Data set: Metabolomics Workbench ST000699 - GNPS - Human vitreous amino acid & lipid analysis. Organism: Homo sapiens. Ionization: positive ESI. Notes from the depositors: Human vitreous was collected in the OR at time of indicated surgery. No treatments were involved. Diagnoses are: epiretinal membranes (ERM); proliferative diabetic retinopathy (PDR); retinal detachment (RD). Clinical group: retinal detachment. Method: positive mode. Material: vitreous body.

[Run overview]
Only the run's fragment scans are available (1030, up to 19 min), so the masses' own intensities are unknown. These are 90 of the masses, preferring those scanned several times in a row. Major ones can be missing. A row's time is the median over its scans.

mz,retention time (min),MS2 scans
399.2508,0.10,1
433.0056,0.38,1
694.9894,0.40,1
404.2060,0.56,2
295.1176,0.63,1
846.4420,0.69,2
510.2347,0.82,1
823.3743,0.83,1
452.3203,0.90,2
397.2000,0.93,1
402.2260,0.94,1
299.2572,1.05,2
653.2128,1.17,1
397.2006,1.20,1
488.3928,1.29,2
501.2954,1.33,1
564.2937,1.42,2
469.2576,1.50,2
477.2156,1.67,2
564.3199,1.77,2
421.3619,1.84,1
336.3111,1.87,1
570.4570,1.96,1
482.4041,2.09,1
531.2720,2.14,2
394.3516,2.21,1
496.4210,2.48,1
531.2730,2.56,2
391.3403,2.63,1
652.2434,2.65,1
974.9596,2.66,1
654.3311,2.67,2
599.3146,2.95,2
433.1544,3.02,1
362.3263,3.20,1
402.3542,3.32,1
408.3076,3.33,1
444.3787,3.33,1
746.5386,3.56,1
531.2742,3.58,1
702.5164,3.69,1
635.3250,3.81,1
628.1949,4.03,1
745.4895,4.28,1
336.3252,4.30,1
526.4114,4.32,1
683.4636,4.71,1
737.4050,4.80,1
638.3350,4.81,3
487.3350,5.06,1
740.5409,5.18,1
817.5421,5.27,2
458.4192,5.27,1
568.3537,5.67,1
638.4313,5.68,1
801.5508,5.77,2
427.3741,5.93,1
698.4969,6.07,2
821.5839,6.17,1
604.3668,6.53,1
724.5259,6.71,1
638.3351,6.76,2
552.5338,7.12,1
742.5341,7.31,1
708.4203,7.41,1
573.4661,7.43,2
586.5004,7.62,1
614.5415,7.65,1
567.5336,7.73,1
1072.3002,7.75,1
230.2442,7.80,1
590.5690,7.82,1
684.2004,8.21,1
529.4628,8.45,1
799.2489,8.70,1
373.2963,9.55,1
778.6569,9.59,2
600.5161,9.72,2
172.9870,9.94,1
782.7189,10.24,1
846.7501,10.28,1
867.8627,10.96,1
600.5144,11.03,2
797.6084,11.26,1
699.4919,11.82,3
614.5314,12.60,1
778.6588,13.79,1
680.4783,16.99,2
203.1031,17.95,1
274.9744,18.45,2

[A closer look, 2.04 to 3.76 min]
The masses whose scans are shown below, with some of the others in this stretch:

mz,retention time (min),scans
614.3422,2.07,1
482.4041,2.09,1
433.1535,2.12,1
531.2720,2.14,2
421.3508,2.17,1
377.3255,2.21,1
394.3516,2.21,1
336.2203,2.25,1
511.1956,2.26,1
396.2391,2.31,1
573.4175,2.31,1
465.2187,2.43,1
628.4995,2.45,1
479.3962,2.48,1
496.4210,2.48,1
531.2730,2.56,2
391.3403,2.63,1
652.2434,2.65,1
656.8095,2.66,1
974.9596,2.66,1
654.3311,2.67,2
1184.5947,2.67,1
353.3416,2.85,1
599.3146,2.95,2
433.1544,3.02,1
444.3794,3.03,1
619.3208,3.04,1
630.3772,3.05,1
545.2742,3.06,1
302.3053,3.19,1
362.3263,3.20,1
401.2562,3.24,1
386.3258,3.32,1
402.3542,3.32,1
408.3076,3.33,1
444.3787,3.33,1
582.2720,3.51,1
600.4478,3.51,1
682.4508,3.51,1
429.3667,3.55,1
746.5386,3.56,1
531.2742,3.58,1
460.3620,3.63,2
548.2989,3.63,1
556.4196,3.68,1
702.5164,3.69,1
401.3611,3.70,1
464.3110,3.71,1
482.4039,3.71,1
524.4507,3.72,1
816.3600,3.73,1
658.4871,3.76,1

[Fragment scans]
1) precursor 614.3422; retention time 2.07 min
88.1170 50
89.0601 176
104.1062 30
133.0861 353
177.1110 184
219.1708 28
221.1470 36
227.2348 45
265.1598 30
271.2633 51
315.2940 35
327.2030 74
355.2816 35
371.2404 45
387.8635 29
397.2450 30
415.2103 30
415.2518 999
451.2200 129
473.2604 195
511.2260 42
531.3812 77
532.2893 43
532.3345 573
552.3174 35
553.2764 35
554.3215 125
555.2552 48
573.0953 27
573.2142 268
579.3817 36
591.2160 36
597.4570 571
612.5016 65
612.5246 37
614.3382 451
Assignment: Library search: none. No confident formula. Mass differences fit C2H4O2 to 554.3215. By mass alone: 89.0601 C4H9O2+.

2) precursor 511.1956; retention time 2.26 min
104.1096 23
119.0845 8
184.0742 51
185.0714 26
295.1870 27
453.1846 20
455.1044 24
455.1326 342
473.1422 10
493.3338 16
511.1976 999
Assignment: Ion formula probably C23H38NaO7P2+. Another ion of the same compound would help confirm this.

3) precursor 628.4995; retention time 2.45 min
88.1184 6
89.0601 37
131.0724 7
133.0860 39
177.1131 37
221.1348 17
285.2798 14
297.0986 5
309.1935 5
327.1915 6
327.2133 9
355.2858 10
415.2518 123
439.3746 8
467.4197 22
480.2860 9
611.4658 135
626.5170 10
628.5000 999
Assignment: Ion formula probably C32H70NO10+. A better scan would help confirm this.

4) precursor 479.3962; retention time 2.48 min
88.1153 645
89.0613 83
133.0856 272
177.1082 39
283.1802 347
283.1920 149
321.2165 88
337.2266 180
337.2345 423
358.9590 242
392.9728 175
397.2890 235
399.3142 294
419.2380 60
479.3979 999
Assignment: Ion formula probably C26H55O7+. Another ion of the same compound would help confirm this.

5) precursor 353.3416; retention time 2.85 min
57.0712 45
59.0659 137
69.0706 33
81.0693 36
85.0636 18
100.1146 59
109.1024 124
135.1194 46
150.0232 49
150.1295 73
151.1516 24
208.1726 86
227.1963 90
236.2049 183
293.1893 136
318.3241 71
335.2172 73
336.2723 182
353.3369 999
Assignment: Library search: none. No confident formula. By mass alone: 81.0693 C6H9+, 69.0706 C5H9+.

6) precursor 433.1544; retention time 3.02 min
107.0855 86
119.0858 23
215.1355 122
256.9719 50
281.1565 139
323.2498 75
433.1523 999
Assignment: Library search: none. No confident formula. By mass alone: 119.0858 C9H11+, 107.0855 C8H11+.

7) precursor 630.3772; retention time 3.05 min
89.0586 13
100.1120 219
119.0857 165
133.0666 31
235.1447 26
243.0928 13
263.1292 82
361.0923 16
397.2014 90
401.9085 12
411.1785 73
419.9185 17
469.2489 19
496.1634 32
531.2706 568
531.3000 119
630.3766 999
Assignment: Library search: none. No confident formula. By mass alone: 119.0857 C9H11+, 100.1120 C6H14N+.

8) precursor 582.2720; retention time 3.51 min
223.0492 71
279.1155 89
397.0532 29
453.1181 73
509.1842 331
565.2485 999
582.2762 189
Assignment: Fragments: 565.2485 C29H43O7P2+, 509.1842 C25H35O7P2+, 279.1155 C15H20O3P+, 223.0492 C4H17O6P2+. Ion formula probably C29H46NO7P2+.

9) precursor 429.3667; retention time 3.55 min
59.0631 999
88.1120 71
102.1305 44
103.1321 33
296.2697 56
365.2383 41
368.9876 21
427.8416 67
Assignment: Ion formula probably C24H49N2O4+. Another ion of the same compound would help confirm this.

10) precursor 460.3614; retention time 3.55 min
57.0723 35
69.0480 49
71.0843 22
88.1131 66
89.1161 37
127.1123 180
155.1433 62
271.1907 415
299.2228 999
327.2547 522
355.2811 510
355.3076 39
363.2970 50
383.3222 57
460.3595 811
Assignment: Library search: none. No confident formula. By mass alone: 127.1123 C8H15O+, 88.1131 C5H14N+.

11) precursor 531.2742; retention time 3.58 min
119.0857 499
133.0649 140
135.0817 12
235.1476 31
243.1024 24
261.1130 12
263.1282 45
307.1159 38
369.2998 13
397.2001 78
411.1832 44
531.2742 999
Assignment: Ion formula probably C33H39O6+. Another ion of the same compound would help confirm this.

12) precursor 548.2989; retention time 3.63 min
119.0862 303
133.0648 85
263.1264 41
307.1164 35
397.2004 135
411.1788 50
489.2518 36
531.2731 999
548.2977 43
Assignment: Fragment formulas: 531.2731 C33H39O6+, 397.2004 C24H29O5+, 119.0862 C9H11+. C33H42NO6+; most likely C33H38O6 as [M+NH4]+. No structure assigned.

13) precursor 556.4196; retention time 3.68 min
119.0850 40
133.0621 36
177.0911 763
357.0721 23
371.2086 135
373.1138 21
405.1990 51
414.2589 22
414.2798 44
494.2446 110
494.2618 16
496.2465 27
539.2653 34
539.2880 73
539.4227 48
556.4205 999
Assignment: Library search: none. Ranked ion formulas (unconfirmed): C31H58NO7+ 0.18. By mass alone: 119.0850 C9H11+.

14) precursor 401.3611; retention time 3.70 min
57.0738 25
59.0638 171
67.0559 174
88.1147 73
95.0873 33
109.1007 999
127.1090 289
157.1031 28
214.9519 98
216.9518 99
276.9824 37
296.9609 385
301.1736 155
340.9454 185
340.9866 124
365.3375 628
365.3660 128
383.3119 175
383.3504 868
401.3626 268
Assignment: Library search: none. No confident formula. Mass differences fit H2O to 383.3504. By mass alone: 109.1007 C8H13+.

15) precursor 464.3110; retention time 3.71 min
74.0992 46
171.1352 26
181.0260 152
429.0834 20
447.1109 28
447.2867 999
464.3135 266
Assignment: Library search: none. Ranked ion formulas (unconfirmed): C23H47NO6P+ 0.55. Assuming C23H47NO6P+: fragments: 447.2867 C23H44O6P+, 181.0260 C5H10O5P+. Mass differences fit NH3 to 447.2867.

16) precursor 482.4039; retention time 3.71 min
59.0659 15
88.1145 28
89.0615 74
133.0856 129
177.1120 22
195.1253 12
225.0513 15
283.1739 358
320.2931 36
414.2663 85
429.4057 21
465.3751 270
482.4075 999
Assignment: Ion formula probably C25H56NO7+. This spectrum alone may not be enough to confirm it.
Structure candidates for C25H52O7 [M+NH4]+, most likely first: CCCCCCCCCCCCCOCCOCCOCCOCCOCCOCCO (16%); CCCCCCCCCCCC(C)OCCOCCOCCOCCOCCOCCO (in silico) (6%); something else (78%)

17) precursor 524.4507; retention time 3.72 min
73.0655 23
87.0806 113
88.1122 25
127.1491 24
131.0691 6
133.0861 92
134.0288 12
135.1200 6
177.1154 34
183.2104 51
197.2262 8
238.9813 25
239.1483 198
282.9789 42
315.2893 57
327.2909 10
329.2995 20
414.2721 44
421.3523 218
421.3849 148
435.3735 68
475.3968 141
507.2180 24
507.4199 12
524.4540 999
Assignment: Fragments: 421.3523 C23H49O6+, 239.1483 C10H23O6+, 183.2104 C13H27+, 87.0806 C5H11O+. Ion formula probably C28H62NO7+.
Structure candidates for C28H58O7 [M+NH4]+, most likely first: CCCCCCCCCCCCCCCCOCCOCCOCCOCCOCCOCCO (29%); something else (71%)

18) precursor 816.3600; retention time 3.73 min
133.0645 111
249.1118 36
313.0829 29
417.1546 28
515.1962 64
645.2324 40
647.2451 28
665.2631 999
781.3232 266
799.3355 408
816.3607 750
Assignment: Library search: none. No confident formula. Mass differences fit NH3 to 799.3355, H2O + NH3 to 781.3232.

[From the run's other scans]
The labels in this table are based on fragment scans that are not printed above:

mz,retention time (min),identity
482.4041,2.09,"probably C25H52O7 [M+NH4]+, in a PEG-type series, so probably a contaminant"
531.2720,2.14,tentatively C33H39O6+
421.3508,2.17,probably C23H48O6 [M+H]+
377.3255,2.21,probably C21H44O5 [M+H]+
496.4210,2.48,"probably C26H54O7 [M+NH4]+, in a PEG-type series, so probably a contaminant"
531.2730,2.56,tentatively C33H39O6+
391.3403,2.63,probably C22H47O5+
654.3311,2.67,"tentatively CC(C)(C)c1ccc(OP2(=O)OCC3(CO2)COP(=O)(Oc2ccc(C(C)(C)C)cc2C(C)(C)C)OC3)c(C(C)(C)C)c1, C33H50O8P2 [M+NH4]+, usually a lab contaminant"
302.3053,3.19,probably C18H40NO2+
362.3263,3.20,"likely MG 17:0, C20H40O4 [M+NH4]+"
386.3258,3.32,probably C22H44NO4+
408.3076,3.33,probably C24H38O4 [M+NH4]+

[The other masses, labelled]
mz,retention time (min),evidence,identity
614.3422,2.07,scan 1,unassigned
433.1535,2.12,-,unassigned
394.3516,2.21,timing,probably [M+NH4]+ of the molecule that gives 377.3255 (C21H44O5)
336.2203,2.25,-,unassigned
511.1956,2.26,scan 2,tentatively C23H38NaO7P2+
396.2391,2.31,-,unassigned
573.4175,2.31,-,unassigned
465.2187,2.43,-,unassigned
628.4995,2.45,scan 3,"tentatively C32H70NO10+, in a PEG-type series, so probably a contaminant"
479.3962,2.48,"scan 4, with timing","probably [M+H]+ of the molecule that gives 496.4210 (C26H54O7), in a PEG-type series, so probably a contaminant"
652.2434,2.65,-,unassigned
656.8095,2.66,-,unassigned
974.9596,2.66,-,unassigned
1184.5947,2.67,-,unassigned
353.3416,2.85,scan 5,unassigned
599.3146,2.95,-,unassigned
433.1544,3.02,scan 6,unassigned
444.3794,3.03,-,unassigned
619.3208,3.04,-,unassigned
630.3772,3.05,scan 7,unassigned
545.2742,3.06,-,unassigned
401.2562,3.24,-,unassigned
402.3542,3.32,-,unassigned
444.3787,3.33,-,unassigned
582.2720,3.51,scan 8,tentatively C29H46NO7P2+
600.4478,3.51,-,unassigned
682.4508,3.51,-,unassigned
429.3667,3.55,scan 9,tentatively C24H49N2O4+
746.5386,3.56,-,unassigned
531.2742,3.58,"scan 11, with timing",probably [M+H]+ of the molecule that gives 548.2989 (C33H38O6)
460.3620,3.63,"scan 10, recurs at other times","unassigned (perhaps background, or a peak's tail)"
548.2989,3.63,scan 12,probably C33H38O6 [M+NH4]+
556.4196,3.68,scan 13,unassigned
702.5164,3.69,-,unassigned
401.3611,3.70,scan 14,unassigned
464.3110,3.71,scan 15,unassigned
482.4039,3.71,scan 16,tentatively C25H56NO7+
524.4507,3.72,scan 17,tentatively C28H62NO7+
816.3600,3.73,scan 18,unassigned
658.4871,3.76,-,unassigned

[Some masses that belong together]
- At 2.21 min, 2 masses probably come from one molecule, C21H44O5: 377.3255 [M+H]+ and 394.3516 [M+NH4]+.
- At 2.48 min, 2 masses probably come from one molecule, C26H54O7, in a PEG-type series, so probably a contaminant: 496.4210 [M+NH4]+ and 479.3962 [M+H]+.
- At 3.63 min, 2 masses probably come from one molecule, C33H38O6: 548.2989 [M+NH4]+ and 531.2742 [M+H]+.